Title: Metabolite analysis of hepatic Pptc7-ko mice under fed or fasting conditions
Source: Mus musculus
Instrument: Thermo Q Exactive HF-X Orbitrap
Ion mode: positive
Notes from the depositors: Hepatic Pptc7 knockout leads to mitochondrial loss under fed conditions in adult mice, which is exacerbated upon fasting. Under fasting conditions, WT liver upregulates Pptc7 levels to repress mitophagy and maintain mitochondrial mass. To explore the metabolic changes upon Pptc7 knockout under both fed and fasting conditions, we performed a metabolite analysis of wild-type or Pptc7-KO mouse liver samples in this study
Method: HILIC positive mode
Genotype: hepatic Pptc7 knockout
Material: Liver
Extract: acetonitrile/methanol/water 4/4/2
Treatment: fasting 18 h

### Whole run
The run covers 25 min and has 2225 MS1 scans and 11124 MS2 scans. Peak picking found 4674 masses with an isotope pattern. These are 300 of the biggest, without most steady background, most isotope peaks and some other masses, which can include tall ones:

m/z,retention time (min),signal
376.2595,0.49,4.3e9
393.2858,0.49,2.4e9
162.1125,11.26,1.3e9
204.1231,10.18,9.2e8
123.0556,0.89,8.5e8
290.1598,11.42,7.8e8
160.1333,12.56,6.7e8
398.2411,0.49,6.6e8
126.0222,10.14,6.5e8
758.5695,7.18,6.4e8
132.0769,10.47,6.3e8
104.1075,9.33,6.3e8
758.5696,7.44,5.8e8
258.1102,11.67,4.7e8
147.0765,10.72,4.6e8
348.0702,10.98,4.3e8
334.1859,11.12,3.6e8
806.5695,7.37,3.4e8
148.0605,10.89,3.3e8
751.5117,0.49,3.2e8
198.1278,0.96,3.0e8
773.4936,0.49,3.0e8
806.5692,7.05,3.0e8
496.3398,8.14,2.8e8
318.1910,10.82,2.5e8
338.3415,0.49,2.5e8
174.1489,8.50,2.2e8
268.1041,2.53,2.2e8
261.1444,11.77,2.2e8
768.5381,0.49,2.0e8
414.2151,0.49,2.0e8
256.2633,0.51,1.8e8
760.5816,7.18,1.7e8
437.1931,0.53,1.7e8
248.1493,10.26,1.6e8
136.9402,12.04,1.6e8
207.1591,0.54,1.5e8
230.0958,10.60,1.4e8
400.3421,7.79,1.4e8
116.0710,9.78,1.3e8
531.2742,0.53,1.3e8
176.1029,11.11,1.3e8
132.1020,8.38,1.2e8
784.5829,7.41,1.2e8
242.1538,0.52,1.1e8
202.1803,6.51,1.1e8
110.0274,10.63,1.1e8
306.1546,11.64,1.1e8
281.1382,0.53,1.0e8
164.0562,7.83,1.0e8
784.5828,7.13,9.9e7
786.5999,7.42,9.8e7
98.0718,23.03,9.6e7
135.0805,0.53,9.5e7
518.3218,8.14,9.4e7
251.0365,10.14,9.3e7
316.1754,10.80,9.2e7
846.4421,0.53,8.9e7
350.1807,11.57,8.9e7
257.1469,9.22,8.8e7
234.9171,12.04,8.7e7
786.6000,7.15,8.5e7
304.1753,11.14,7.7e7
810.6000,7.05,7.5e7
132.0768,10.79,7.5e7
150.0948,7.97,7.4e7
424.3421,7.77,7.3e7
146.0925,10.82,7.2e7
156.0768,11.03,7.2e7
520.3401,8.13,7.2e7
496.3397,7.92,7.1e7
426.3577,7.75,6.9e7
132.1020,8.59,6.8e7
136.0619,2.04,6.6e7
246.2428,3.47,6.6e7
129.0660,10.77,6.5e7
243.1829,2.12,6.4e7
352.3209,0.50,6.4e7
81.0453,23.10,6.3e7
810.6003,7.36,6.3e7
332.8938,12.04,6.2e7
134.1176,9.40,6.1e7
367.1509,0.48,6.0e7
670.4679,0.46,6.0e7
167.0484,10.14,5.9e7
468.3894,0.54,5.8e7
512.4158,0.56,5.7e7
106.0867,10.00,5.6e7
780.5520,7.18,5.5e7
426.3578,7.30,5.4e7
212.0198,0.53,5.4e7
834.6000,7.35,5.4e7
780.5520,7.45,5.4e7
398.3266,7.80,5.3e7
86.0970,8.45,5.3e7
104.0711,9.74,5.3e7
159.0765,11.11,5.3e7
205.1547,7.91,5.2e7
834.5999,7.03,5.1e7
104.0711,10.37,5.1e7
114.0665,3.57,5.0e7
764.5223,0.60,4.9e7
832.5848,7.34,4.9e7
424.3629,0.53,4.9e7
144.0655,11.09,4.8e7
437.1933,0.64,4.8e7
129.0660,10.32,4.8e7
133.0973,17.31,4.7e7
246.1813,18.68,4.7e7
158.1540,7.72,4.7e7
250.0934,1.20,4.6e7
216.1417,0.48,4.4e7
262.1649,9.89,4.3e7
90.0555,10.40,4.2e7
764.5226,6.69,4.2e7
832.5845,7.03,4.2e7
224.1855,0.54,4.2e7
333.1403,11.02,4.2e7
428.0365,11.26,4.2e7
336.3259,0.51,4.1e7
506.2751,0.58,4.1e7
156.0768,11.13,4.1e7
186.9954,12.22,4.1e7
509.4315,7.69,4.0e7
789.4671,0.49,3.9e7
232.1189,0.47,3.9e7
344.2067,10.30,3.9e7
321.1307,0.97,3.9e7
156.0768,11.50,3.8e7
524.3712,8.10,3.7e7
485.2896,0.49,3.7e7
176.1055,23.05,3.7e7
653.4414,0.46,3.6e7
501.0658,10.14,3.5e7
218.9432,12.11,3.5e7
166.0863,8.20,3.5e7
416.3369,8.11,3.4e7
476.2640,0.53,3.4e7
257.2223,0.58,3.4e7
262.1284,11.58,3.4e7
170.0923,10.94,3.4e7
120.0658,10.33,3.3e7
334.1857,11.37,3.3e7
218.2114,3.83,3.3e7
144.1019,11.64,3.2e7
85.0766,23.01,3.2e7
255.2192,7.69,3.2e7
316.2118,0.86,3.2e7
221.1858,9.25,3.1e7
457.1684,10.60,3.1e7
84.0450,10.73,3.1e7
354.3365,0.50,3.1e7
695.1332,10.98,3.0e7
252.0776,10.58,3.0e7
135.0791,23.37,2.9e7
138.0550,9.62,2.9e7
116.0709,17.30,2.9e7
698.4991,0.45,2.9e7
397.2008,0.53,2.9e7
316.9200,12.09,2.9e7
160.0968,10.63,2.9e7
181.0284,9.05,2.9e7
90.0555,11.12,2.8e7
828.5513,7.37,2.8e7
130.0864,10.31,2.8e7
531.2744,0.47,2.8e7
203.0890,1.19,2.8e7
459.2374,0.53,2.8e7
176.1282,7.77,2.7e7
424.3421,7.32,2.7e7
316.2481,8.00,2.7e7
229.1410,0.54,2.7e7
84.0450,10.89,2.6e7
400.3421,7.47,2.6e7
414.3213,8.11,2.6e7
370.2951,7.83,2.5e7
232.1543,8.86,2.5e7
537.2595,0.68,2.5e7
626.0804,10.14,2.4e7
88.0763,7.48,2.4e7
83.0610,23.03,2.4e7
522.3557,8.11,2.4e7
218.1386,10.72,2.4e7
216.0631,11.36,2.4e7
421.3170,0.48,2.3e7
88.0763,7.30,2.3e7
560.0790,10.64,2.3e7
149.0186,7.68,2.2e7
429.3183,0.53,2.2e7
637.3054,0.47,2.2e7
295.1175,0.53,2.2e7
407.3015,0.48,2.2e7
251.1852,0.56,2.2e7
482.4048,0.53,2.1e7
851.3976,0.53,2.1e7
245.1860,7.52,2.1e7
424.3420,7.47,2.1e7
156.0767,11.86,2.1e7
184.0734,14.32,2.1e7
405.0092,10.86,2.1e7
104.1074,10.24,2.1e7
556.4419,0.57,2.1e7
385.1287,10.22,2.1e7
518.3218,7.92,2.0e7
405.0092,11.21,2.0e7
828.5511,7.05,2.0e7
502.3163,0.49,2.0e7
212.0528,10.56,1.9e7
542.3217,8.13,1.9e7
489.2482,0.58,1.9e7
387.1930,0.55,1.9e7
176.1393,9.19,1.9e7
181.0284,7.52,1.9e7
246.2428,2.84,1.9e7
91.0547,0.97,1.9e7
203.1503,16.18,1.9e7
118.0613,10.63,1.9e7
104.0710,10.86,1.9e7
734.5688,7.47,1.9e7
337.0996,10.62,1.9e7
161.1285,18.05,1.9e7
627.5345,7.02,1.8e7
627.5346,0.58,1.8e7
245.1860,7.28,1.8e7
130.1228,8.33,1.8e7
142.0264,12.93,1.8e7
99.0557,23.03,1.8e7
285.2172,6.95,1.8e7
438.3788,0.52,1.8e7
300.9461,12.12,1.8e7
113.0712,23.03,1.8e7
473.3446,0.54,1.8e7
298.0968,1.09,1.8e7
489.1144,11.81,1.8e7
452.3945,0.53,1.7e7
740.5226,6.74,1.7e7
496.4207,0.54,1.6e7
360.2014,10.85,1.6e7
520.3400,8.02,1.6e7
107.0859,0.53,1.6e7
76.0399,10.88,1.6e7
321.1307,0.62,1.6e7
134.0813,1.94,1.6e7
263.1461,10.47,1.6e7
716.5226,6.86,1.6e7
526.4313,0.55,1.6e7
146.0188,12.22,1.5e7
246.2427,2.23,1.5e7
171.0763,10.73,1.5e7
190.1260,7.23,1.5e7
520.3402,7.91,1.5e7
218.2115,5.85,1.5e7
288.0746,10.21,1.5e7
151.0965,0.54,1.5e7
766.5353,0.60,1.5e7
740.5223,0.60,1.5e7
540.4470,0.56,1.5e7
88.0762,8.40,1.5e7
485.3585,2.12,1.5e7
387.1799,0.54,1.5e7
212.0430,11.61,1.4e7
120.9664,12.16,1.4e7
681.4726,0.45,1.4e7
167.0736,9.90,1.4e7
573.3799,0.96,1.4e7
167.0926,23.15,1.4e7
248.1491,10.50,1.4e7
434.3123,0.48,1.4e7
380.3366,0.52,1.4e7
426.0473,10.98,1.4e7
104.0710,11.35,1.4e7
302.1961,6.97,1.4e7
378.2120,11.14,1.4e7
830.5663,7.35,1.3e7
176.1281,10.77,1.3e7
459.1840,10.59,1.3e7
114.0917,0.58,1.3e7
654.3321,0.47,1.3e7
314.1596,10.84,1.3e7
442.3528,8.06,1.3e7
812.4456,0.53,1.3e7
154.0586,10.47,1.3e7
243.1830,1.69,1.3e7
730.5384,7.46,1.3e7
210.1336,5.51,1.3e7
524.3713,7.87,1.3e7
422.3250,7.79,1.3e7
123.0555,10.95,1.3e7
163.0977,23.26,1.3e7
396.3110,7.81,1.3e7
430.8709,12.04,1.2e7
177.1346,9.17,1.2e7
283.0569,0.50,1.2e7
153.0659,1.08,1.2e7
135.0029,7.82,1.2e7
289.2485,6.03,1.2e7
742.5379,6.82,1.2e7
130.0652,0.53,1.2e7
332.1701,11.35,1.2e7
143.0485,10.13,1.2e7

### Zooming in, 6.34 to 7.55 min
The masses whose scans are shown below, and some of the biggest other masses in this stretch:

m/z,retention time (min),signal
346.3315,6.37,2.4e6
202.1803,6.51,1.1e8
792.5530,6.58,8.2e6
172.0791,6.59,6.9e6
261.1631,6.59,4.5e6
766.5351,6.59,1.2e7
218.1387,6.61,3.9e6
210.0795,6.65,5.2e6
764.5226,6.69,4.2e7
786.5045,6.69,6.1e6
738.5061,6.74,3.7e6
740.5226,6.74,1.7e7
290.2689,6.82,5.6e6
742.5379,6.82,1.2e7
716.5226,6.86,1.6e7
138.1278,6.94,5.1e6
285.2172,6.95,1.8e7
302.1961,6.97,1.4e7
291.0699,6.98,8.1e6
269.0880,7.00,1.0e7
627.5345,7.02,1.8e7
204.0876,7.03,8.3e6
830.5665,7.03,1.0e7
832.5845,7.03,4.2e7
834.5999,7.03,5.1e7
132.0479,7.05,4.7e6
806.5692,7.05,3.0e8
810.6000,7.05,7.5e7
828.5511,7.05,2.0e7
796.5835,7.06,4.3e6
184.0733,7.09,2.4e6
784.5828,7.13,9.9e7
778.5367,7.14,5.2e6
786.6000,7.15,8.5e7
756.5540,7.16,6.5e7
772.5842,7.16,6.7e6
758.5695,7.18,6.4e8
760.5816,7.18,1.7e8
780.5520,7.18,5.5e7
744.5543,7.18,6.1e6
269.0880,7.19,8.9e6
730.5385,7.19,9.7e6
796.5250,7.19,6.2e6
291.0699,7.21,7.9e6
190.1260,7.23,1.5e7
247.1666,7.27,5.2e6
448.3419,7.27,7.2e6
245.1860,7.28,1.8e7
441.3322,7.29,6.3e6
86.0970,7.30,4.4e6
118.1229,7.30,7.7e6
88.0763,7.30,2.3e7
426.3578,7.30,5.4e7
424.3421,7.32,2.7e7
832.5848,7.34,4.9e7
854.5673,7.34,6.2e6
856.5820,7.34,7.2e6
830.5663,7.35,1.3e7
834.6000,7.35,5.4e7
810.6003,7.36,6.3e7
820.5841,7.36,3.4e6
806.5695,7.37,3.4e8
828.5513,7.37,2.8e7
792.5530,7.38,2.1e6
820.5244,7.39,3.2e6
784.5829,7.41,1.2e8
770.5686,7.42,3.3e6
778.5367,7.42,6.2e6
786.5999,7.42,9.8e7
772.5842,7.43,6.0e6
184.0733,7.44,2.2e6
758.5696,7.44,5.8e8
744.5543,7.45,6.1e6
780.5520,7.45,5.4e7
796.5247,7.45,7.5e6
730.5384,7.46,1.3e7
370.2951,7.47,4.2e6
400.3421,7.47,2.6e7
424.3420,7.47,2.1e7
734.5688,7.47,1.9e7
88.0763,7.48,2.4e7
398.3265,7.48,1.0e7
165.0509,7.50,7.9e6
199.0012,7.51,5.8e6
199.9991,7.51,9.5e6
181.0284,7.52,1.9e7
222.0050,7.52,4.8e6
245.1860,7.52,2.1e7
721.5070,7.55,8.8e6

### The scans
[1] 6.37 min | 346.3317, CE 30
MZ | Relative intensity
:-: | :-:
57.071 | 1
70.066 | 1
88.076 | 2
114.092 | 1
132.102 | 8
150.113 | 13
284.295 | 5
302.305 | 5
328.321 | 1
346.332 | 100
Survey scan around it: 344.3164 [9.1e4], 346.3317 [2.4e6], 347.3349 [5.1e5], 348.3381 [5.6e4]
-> Likely formula C20H44NO3 ([M]+, ion C20H44NO3+). Class: Organonitrogen compounds.
Peak assignments:
m/z 57.071 C4H9+
m/z 70.066 C4H8N+
m/z 88.076 C4H10NO+
m/z 114.092 C6H12NO+
m/z 132.102 C6H14NO2+
m/z 150.113 C6H16NO3+
m/z 284.295 C18H38NO+
m/z 346.332 C20H44NO3+ precursor
Chance of each structure for C20H44NO3 [M]+:
tris(2-hydroxyethyl)-tetradecylazanium, CCCCCCCCCCCCCC[N+](CCO)(CCO)CCO, p=50%
other, p=50%

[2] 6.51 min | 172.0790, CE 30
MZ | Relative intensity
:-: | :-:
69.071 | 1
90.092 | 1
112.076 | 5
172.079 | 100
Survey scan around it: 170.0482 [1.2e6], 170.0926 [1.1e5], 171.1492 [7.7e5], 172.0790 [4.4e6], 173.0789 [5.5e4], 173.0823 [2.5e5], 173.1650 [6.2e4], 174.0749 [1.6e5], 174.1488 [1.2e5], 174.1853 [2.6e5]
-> The ion is C8H14NOS+.
Peak assignments:
m/z 69.071 C5H9+
m/z 90.092 C4H12NO+
m/z 112.076 C6H10NO+
m/z 172.079 C8H14NOS+ precursor

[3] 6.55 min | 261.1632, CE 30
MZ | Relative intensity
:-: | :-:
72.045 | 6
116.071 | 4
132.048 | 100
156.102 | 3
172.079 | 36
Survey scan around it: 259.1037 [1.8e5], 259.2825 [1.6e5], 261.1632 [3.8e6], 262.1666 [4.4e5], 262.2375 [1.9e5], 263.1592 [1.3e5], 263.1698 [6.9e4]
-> Formula only (level 4): C12H24N2O2S, [M+H]+.
Peak assignments:
m/z 72.045 C3H6NO+
m/z 116.071 C5H10NO2+
m/z 132.048 C5H10NOS+
m/z 172.079 C8H14NOS+

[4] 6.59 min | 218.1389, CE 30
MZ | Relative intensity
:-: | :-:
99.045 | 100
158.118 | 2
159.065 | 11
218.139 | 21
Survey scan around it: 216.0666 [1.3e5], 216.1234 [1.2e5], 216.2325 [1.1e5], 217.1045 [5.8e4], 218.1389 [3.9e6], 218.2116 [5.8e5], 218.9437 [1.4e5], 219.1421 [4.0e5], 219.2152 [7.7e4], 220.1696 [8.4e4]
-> The ion is C10H20NO4+.
Peak assignments:
m/z 99.045 C5H7O2+
m/z 159.065 C7H11O4+
m/z 218.139 C10H20NO4+ precursor
Chance of each structure:
[(2R)-2-acetyloxy-4-methoxy-4-oxobutyl]-trimethylazanium, COC(=O)CC(C[N+](C)(C)C)OC(C)=O as [M]+, p=26%
[(3S)-3-acetyloxy-4-carboxybutyl]-trimethylazanium, CC(=O)OC(CC[N+](C)(C)C)CC(=O)[O-] as [M]+, p=8%
other, p=66%

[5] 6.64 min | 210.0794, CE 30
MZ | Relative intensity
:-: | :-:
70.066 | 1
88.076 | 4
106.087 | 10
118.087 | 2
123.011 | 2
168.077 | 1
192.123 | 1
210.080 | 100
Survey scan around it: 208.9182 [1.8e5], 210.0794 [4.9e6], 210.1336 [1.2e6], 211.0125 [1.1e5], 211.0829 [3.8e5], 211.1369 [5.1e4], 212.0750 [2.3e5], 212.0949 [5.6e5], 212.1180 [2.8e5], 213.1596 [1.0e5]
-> Ion formula probably C7H16NO4S+.
Peak assignments:
m/z 70.066 C4H8N+
m/z 88.076 C4H10NO+
m/z 106.087 C4H12NO2+
m/z 118.087 C5H12NO2+
m/z 123.011 C3H7O3S+
m/z 210.080 C7H16NO4S+ precursor
Chance of each structure:
3-[bis(2-hydroxyethyl)amino]propane-1-sulfonic acid, O=S(=O)(O)CCCN(CCO)CCO as [M+H-H2O]+, p=25%
2-[bis(2-hydroxyethyl)amino]-3-sulfanylpropanoic acid, O=C(O)C(CS)N(CCO)CCO as [M+H]+, p=9%
other, p=66%

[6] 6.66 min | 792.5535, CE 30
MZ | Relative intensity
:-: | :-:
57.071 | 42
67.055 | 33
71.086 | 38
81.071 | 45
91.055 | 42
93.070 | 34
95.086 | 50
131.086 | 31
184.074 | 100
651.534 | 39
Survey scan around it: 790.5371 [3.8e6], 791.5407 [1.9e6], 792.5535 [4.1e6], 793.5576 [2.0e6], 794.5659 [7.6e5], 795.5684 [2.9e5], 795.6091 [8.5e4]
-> The ion is C45H79NO8P+. Class: Glycerophospholipids.
Peak assignments:
m/z 57.071 C4H9+
m/z 67.055 C5H7+
m/z 71.086 C5H11+
m/z 81.071 C6H9+
m/z 91.055 C7H7+
m/z 93.070 C7H9+
m/z 95.086 C7H11+
m/z 131.086 C10H11+
m/z 184.074 C5H15NO4P+

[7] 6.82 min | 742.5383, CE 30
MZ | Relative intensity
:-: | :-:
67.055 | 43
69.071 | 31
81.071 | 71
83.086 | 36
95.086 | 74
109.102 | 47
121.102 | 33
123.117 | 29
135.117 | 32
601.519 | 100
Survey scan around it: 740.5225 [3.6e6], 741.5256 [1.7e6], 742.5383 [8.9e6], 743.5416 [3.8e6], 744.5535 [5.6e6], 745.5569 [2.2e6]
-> Fragments are those of a phosphatidylethanolamine. Mass fits PE 36:3, C41H76NO8P, as [M+H]+.
Peak assignments:
m/z 67.055 C5H7+
m/z 69.071 C5H9+
m/z 81.071 C6H9+
m/z 83.086 C6H11+
m/z 95.086 C7H11+
m/z 109.102 C8H13+
m/z 121.102 C9H13+
m/z 123.117 C9H15+
m/z 135.117 C10H15+

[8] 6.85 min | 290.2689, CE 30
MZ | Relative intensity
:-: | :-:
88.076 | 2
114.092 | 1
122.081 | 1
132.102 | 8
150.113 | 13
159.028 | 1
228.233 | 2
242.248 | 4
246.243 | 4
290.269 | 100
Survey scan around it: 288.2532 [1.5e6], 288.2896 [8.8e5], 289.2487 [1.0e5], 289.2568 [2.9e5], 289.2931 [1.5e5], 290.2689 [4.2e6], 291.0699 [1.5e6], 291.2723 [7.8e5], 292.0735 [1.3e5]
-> Tentatively decyl-tris(2-hydroxyethyl)azanium, CCCCCCCCCC[N+](CCO)(CCO)CCO or a related isomer (C16H36NO3, [M]+). Class: Organonitrogen compounds.
Peak assignments:
m/z 88.076 C4H10NO+
m/z 114.092 C6H12NO+
m/z 122.081 C4H12NO3+
m/z 132.102 C6H14NO2+
m/z 150.113 C6H16NO3+
m/z 228.233 C14H30NO+
m/z 242.248 C15H32NO+
m/z 246.243 C14H32NO2+
m/z 290.269 C16H36NO3+ precursor

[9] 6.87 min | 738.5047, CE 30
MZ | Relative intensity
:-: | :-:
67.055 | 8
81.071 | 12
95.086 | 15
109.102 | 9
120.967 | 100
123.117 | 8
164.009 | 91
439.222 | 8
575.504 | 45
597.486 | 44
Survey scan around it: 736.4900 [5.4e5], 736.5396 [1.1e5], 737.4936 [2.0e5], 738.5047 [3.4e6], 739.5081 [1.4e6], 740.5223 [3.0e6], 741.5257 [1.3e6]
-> The ion is C39H74NNaO8P+. Class: Glycerophospholipids.
Peak assignments:
m/z 67.055 C5H7+
m/z 81.071 C6H9+
m/z 95.086 C7H11+
m/z 109.102 C8H13+
m/z 123.117 C9H15+
m/z 164.009 C2H8NNaO4P+
m/z 597.486 C37H66NaO4+

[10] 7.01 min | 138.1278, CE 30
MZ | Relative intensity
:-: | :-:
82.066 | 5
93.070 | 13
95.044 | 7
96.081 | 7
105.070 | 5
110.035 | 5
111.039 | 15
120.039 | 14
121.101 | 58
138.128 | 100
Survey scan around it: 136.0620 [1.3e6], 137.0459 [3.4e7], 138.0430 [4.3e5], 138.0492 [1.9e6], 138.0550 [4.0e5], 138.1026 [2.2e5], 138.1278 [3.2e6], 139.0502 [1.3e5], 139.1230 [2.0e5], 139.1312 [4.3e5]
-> Ion formula probably C9H16N+.
Peak assignments:
m/z 82.066 C5H8N+
m/z 93.070 C7H9+
m/z 96.081 C6H10N+
m/z 121.101 C9H13+
m/z 138.128 C9H16N+ precursor

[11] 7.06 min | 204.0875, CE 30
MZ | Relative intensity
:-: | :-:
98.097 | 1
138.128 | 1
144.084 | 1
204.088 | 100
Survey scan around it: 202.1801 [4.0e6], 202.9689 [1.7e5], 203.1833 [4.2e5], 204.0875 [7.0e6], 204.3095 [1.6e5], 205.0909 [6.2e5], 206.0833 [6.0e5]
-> The ion is C9H18NS2+.
Peak assignments:
m/z 98.097 C6H12N+
m/z 138.128 C9H16N+
m/z 144.084 C7H14NS+
m/z 204.088 C9H18NS2+ precursor

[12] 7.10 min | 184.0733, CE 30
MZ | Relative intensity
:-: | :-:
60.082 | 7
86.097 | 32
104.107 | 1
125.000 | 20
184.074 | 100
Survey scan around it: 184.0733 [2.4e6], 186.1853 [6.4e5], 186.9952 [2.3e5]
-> The ion is C5H15NO4P+. May be an in-source fragment.
Peak assignments:
m/z 60.082 C3H10N+
m/z 86.097 C5H12N+
m/z 125.000 C2H6O4P+
m/z 184.074 C5H15NO4P+ precursor

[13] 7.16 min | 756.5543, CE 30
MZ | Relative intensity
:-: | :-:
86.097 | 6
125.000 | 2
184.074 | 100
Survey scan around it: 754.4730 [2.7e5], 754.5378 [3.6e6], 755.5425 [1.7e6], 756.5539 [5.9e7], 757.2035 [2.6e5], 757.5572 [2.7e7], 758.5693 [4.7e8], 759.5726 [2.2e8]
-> Likely formula C42H78NO8P ([M+H]+, ion C42H79NO8P+). Class: Glycerophospholipids.
Peak assignments:
m/z 86.097 C5H12N+
m/z 184.074 C5H15NO4P+

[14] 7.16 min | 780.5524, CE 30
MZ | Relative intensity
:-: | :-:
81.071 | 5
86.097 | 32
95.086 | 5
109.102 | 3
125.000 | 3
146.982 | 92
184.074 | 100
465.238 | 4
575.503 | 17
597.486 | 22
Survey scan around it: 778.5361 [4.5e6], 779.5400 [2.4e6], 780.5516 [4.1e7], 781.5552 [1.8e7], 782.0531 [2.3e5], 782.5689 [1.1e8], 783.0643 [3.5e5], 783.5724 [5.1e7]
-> The ion is C42H80NNaO8P+. Class: Glycerophospholipids. Another ion of the same compound would help confirm this.
Peak assignments:
m/z 81.071 C6H9+
m/z 86.097 C5H12N+
m/z 95.086 C7H11+
m/z 146.982 C2H5NaO4P+
m/z 465.238 C23H39NaO6P+
m/z 575.503 C35H68NaO4+

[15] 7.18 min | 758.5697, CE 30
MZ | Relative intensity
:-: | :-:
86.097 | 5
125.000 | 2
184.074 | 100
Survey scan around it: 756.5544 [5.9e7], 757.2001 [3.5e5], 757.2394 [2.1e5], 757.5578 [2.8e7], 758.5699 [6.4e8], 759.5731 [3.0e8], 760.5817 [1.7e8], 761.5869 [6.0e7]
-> Comes out with scan 14, and the two masses fit one molecule, C42H80NO8P, as [M+Na]+ there and [M+H]+ here. [M+H]+ of PC 34:2, C42H80NO8P.
Peak assignments:
m/z 86.097 C5H12N+
m/z 184.074 C5H15NO4P+

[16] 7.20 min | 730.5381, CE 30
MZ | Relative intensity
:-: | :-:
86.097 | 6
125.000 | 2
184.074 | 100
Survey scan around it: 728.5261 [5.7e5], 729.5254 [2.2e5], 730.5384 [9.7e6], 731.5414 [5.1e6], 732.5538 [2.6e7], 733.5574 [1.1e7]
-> The ion is C40H77NO8P+. Class: Glycerophospholipids.
Peak assignments:
m/z 86.097 C5H12N+
m/z 184.074 C5H15NO4P+

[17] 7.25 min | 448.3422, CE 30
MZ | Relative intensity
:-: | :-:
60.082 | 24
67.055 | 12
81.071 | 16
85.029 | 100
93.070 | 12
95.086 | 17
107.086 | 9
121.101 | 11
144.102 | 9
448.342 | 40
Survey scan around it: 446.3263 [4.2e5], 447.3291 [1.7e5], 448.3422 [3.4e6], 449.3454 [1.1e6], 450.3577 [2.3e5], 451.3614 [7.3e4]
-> The ion is C27H46NO4+. Class: Fatty Acyls.
Peak assignments:
m/z 60.082 C3H10N+
m/z 67.055 C5H7+
m/z 81.071 C6H9+
m/z 85.029 C4H5O2+
m/z 93.070 C7H9+
m/z 95.086 C7H11+
m/z 107.086 C8H11+
m/z 121.101 C9H13+
m/z 144.102 C7H14NO2+
m/z 448.342 C27H46NO4+ precursor

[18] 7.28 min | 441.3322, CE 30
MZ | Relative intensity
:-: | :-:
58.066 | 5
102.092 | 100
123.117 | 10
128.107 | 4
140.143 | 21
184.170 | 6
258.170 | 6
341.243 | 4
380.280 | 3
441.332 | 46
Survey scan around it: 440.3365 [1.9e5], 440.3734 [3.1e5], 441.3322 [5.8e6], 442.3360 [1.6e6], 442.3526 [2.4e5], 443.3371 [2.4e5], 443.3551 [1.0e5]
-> Ion formula probably C24H45N2O5+.
Peak assignments:
m/z 58.066 C3H8N+
m/z 102.092 C5H12NO+
m/z 123.117 C9H15+
m/z 128.107 C7H14NO+
m/z 140.143 C9H18N+
m/z 184.170 C11H22NO+
m/z 258.170 C13H24NO4+
m/z 441.332 C24H45N2O5+ precursor

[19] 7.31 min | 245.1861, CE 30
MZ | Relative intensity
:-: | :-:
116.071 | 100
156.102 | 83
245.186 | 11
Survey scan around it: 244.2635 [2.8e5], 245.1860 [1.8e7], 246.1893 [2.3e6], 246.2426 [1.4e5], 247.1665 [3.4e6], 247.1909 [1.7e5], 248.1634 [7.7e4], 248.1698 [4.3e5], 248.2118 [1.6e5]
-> The ion is C12H25N2O3+.
Peak assignments:
m/z 116.071 C5H10NO2+
m/z 156.102 C8H14NO2+
m/z 245.186 C12H25N2O3+ precursor

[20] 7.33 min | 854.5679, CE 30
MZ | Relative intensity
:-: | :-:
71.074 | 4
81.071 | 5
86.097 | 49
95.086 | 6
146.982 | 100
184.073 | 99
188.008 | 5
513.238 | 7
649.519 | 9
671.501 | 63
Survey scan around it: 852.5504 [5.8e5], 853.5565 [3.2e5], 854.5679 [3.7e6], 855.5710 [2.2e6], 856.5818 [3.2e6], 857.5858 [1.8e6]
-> The ion is C48H82NNaO8P+. Class: Glycerophospholipids.
Peak assignments:
m/z 81.071 C6H9+
m/z 86.097 C5H12N+
m/z 95.086 C7H11+
m/z 146.982 C2H5NaO4P+
m/z 188.008 C4H8NNaO4P+
m/z 671.501 C36H73NaO7P+

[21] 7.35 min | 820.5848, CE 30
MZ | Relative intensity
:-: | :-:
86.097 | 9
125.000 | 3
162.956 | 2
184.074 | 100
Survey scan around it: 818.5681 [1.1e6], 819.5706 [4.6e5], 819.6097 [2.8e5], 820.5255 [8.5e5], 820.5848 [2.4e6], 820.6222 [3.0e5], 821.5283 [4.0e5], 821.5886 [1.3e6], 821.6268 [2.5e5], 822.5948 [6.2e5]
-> The ion is C47H83NO8P+. Class: Glycerophospholipids.
Peak assignments:
m/z 86.097 C5H12N+
m/z 184.074 C5H15NO4P+

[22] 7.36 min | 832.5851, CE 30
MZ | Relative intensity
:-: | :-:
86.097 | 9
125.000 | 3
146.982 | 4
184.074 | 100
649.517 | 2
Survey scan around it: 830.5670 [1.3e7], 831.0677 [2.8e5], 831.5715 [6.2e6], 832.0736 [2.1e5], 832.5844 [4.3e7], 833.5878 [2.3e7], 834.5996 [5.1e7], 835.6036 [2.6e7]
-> Likely formula C48H82NO8P ([M+H]+, ion C48H83NO8P+). Class: Glycerophospholipids.
Peak assignments:
m/z 86.097 C5H12N+
m/z 184.074 C5H15NO4P+

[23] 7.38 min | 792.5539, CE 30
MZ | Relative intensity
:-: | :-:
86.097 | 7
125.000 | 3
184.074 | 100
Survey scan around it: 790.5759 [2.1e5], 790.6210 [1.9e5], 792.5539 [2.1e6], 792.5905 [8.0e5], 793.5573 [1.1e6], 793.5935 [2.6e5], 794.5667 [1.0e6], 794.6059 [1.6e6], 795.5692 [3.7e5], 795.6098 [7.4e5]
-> The ion is C45H79NO8P+. Class: Glycerophospholipids.
Peak assignments:
m/z 86.097 C5H12N+
m/z 184.074 C5H15NO4P+

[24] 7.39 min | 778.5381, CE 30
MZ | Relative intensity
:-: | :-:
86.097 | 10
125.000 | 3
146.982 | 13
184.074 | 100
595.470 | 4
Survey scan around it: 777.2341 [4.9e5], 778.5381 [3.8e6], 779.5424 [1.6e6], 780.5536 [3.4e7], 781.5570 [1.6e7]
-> The ion is C42H78NNaO8P+. Class: Glycerophospholipids. Another ion of the same compound would help confirm this.
Peak assignments:
m/z 86.097 C5H12N+
m/z 146.982 C2H5NaO4P+

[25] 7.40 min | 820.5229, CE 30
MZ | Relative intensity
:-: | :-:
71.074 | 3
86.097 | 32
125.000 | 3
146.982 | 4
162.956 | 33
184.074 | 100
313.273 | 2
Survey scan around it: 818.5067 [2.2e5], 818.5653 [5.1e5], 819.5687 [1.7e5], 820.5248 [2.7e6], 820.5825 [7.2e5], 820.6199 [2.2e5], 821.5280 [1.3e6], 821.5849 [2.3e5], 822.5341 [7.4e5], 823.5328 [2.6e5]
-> The ion is C42H81KNNaO8P+. Another ion of the same compound would help confirm this.
Peak assignments:
m/z 86.097 C5H12N+
m/z 146.982 C2H5NaO4P+

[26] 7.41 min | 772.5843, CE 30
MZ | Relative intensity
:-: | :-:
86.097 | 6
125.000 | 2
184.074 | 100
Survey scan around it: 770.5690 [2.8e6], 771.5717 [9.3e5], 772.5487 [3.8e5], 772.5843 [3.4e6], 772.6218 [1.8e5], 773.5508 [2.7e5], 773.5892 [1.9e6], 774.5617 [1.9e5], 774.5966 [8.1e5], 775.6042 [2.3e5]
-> The ion is C43H83NO8P+. Class: Glycerophospholipids.
Peak assignments:
m/z 86.097 C5H12N+
m/z 184.074 C5H15NO4P+

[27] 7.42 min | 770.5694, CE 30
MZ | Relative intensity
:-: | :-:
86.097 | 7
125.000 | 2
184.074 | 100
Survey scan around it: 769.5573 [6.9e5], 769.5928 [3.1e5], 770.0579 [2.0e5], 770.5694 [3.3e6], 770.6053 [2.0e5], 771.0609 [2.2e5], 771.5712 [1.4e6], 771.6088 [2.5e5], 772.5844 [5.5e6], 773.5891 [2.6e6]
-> The ion is C43H81NO8P+. Class: Glycerophospholipids.
Peak assignments:
m/z 86.097 C5H12N+
m/z 184.074 C5H15NO4P+

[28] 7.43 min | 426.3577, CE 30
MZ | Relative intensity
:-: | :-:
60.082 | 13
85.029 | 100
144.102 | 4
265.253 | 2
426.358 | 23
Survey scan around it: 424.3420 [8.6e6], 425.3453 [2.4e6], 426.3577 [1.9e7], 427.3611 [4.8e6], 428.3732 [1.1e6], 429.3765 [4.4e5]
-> The ion is C25H48NO4+. Class: Fatty Acyls.
Peak assignments:
m/z 60.082 C3H10N+
m/z 85.029 C4H5O2+
m/z 426.358 C25H48NO4+ precursor

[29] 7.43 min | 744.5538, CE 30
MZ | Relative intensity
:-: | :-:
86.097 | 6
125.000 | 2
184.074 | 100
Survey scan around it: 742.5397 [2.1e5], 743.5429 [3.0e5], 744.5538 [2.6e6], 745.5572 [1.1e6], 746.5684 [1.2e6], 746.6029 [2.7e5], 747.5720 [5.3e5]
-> Likely formula C41H78NO8P ([M+H]+, ion C41H79NO8P+). Class: Glycerophospholipids.
Peak assignments:
m/z 86.097 C5H12N+
m/z 184.074 C5H15NO4P+

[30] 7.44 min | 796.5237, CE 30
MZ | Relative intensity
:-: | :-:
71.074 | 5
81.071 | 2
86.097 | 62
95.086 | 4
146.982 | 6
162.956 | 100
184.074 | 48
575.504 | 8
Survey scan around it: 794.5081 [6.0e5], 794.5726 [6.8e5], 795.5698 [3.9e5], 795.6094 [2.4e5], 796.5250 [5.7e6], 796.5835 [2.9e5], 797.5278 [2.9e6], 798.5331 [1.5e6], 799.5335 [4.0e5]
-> [M+K]+ of PC 34:2, C42H80NO8P. Another ion of the same compound would help confirm this.
Peak assignments:
m/z 86.097 C5H12N+
m/z 162.956 C2H5KO4P+
m/z 575.504 C37H67O4+

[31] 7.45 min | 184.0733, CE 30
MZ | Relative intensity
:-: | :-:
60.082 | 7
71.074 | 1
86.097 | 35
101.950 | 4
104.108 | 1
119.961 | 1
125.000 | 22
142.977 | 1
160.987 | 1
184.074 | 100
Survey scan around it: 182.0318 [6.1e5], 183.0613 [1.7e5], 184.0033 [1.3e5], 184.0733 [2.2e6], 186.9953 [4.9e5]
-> Elutes with scan 30, whose fragments include this mass, so it may be a piece broken off in the ion source. Going by this scan only: The ion is C5H15NO4P+.
Peak assignments:
m/z 60.082 C3H10N+
m/z 86.097 C5H12N+
m/z 125.000 C2H6O4P+
m/z 184.074 C5H15NO4P+ precursor

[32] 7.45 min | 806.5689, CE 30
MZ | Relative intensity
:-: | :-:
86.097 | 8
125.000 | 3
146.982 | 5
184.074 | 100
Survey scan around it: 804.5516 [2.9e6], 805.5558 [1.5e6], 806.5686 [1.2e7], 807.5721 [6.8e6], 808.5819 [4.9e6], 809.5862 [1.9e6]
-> [M+H]+ of PC 38:6, C46H80NO8P.
Peak assignments:
m/z 86.097 C5H12N+
m/z 184.074 C5H15NO4P+

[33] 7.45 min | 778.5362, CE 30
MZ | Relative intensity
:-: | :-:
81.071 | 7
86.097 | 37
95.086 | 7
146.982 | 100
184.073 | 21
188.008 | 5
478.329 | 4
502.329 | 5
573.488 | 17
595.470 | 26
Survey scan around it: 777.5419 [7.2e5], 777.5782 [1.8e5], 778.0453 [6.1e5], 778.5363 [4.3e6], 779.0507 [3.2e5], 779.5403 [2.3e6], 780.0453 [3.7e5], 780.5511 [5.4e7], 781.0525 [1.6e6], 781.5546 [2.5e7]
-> Likely formula C42H78NO8P ([M+Na]+, ion C42H78NNaO8P+). Class: Glycerophospholipids.
Peak assignments:
m/z 81.071 C6H9+
m/z 86.097 C5H12N+
m/z 95.086 C7H11+
m/z 146.982 C2H5NaO4P+
m/z 188.008 C4H8NNaO4P+
m/z 502.329 C24H50NNaO6P+

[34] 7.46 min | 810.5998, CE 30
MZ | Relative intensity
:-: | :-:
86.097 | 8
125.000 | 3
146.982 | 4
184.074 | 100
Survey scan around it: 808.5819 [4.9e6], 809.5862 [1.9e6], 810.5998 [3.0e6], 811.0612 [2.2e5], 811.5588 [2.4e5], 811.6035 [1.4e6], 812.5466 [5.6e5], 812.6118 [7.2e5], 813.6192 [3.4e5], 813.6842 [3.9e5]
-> Likely formula C46H84NO8P ([M+H]+, ion C46H85NO8P+).
Peak assignments:
m/z 86.097 C5H12N+
m/z 184.074 C5H15NO4P+

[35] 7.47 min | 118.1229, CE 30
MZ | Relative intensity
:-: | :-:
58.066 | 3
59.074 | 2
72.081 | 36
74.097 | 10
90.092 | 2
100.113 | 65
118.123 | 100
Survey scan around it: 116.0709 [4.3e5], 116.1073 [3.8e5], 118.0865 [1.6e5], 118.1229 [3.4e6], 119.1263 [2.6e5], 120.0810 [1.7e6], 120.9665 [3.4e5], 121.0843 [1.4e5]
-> [M+H]+ of C6H15NO: N,N-Diethylethanolamine, CCN(CC)CCO, or an isomer much like it.
Peak assignments:
m/z 58.066 C3H8N+
m/z 72.081 C4H10N+
m/z 74.097 C4H12N+
m/z 100.113 C6H14N+
m/z 118.123 C6H16NO+ precursor
Chance of each structure for C6H15NO [M+H]+:
N,N-Diethylethanolamine, CCN(CC)CCO, p=45%
other, p=55%

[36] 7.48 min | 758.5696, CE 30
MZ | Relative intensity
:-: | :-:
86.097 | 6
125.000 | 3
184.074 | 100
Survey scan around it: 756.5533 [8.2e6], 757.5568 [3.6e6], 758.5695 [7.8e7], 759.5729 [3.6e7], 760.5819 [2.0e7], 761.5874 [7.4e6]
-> Appears at about the same time as scan 30, and together they fit one molecule, C42H80NO8P, as [M+K]+ there and [M+H]+ here. [M+H]+ of PC 34:2, C42H80NO8P.
Peak assignments:
m/z 86.097 C5H12N+
m/z 184.074 C5H15NO4P+

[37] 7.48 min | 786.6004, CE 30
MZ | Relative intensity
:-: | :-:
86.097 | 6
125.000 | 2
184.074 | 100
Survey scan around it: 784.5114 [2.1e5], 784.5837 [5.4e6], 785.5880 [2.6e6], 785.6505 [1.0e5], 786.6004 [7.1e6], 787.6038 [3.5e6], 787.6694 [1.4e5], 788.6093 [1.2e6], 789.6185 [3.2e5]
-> phosphatidylcholine; PC 36:2; C44H84NO8P; [M+H]+. Sum composition; the individual chains are not resolved.
Peak assignments:
m/z 86.097 C5H12N+
m/z 184.074 C5H15NO4P+

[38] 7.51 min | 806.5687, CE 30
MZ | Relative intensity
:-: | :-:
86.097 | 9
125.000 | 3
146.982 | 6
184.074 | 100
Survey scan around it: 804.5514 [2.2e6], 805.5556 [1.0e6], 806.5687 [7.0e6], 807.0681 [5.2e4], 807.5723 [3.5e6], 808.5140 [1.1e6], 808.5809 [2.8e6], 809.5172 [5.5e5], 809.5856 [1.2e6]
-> [M+H]+ of PC 38:6, C46H80NO8P.
Peak assignments:
m/z 86.097 C5H12N+
m/z 184.074 C5H15NO4P+

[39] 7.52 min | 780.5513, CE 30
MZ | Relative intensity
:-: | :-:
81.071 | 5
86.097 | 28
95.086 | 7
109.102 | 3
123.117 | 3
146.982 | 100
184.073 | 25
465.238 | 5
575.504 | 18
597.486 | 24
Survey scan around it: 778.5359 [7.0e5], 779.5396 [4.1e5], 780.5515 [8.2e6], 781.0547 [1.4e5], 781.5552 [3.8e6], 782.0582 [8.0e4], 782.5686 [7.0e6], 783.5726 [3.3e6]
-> Elutes with scan 30, and the two masses fit one molecule, C42H80NO8P, as [M+K]+ there and [M+Na]+ here. The ion is then C42H80NNaO8P+.
Peak assignments:
m/z 81.071 C6H9+
m/z 86.097 C5H12N+
m/z 95.086 C7H11+
m/z 146.982 C2H5NaO4P+
m/z 465.238 C23H39NaO6P+
m/z 575.504 C35H68NaO4+

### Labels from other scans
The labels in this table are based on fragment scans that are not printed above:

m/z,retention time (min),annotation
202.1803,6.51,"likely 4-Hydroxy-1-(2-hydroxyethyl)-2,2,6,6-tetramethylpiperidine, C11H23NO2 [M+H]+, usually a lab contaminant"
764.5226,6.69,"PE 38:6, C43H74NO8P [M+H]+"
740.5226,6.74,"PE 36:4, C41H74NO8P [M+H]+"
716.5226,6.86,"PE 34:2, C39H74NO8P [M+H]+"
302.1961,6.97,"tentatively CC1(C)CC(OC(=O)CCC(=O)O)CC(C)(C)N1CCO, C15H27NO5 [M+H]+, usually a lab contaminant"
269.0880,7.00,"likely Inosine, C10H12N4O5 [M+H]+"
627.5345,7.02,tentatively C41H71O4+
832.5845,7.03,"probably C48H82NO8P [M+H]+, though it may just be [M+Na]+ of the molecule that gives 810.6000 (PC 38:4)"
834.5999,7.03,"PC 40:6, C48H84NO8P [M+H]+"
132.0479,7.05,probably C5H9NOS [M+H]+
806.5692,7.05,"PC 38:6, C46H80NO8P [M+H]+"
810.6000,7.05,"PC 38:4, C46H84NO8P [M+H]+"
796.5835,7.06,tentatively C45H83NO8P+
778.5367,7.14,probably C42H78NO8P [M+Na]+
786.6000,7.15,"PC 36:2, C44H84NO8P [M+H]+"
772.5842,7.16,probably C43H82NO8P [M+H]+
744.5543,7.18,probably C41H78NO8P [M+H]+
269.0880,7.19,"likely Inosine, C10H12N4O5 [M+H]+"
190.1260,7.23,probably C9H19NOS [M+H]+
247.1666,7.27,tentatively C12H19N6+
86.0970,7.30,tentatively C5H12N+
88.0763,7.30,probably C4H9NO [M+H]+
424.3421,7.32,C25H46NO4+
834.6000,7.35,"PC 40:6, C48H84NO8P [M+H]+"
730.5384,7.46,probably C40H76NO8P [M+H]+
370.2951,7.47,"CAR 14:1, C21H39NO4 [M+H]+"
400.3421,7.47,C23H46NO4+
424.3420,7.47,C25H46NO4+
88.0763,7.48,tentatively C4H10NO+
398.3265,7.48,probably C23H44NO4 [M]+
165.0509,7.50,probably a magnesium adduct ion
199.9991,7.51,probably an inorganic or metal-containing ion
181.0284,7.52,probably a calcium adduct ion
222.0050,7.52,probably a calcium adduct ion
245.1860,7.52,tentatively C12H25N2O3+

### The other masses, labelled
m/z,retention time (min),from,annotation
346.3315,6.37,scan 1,probably C20H44NO3 [M]+
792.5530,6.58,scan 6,C45H79NO8P+
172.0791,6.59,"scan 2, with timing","C8H14NOS+, probably an in-source fragment of the molecule that gives 261.1631 (C12H24N2O2S)"
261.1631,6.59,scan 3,probably C12H24N2O2S [M+H]+
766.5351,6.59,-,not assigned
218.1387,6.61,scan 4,C10H20NO4+
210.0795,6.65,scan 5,tentatively C7H16NO4S+
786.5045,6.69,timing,probably [M+Na]+ of the molecule that gives 764.5226 (PE 38:6)
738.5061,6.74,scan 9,C39H74NNaO8P+
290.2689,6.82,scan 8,"tentatively decyl-tris(2-hydroxyethyl)azanium or an isomer, C16H36NO3 [M]+, usually a lab contaminant"
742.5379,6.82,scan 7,"PE 36:3, C41H76NO8P [M+H]+"
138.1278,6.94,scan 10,tentatively C9H16N+
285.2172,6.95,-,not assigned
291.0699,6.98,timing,probably [M+Na]+ of the molecule that gives 269.0880 (likely Inosine)
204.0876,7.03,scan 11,C9H18NS2+
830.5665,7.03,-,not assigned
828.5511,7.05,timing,probably [M+Na]+ of the molecule that gives 806.5692 (PC 38:6)
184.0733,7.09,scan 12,C5H15NO4P+
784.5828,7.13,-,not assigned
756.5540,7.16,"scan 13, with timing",probably [M+H]+ of the molecule that gives 778.5367 (C42H78NO8P)
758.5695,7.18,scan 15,"PC 34:2, C42H80NO8P [M+H]+"
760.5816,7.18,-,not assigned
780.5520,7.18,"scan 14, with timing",probably [M+Na]+ of the molecule that gives 758.5695 (PC 34:2)
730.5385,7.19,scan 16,C40H77NO8P+
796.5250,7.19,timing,probably [M+K]+ of the molecule that gives 758.5695 (PC 34:2)
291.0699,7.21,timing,probably [M+Na]+ of the molecule that gives 269.0880 (likely Inosine)
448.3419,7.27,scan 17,C27H46NO4+
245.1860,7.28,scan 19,C12H25N2O3+
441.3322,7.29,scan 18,tentatively C24H45N2O5+
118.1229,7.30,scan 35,"N,N-Diethylethanolamine or an isomer, C6H15NO [M+H]+, usually a lab contaminant"
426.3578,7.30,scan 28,C25H48NO4+
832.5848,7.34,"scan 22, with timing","probably C48H82NO8P [M+H]+, though it may just be [M+Na]+ of the molecule that gives 810.6003 (C46H84NO8P)"
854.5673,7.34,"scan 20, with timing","C48H82NNaO8P+, though it may just be [M+2Na-H]+ of the molecule that gives 810.6003 (C46H84NO8P)"
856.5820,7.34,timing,probably [M+Na]+ of the molecule that gives 834.6000 (PC 40:6)
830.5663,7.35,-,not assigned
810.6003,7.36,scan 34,probably C46H84NO8P [M+H]+
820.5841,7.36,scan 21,C47H83NO8P+
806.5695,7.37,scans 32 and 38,"PC 38:6, C46H80NO8P [M+H]+"
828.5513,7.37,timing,probably [M+Na]+ of the molecule that gives 806.5695 (PC 38:6)
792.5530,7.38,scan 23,C45H79NO8P+
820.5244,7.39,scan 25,probably C42H81KNNaO8P+
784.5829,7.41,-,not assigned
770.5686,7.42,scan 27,C43H81NO8P+
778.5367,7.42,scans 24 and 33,probably C42H78NO8P [M+Na]+
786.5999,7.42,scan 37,"PC 36:2, C44H84NO8P [M+H]+"
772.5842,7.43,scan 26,C43H83NO8P+
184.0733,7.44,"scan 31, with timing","C5H15NO4P+, probably an in-source fragment of the molecule that gives 758.5696 (PC 34:2)"
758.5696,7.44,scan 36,"PC 34:2, C42H80NO8P [M+H]+"
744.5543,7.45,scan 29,probably C41H78NO8P [M+H]+
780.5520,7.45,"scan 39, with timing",probably [M+Na]+ of the molecule that gives 758.5696 (PC 34:2)
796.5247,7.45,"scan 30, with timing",probably [M+K]+ of the molecule that gives 758.5696 (PC 34:2)
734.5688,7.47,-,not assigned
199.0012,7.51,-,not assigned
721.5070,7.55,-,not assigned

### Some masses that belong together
- At 6.59 min, 2 masses probably come from one molecule, C12H24N2O2S: 261.1631 [M+H]+ and 172.0791 fragment.
- At 6.69 min, 2 masses probably come from one molecule, PE 38:6 (C43H74NO8P): 764.5226 [M+H]+ and 786.5045 [M+Na]+.
- At 7.00 min, 2 masses probably come from one molecule, likely Inosine (C10H12N4O5): 269.0880 [M+H]+ and 291.0699 [M+Na]+.
- At 7.05 min, 2 masses probably come from one molecule, PC 38:6 (C46H80NO8P): 806.5692 [M+H]+ and 828.5511 [M+Na]+.
- At 7.14 min, 2 masses probably come from one molecule, C42H78NO8P: 778.5367 [M+Na]+ and 756.5540 [M+H]+.
- At 7.18 min, 3 masses probably come from one molecule, PC 34:2 (C42H80NO8P): 758.5695 [M+H]+, 780.5520 [M+Na]+ and 796.5250 [M+K]+.
- At 7.19 min, 2 masses probably come from one molecule, likely Inosine (C10H12N4O5): 269.0880 [M+H]+ and 291.0699 [M+Na]+.
- At 7.35 min, 2 masses probably come from one molecule, PC 40:6 (C48H84NO8P): 834.6000 [M+H]+ and 856.5820 [M+Na]+.
- At 7.37 min, 2 masses probably come from one molecule, PC 38:6 (C46H80NO8P): 806.5695 [M+H]+ and 828.5513 [M+Na]+.
- At 7.44 min, 4 masses probably come from one molecule, PC 34:2 (C42H80NO8P): 758.5696 [M+H]+, 780.5520 [M+Na]+, 796.5247 [M+K]+ and 184.0733 fragment.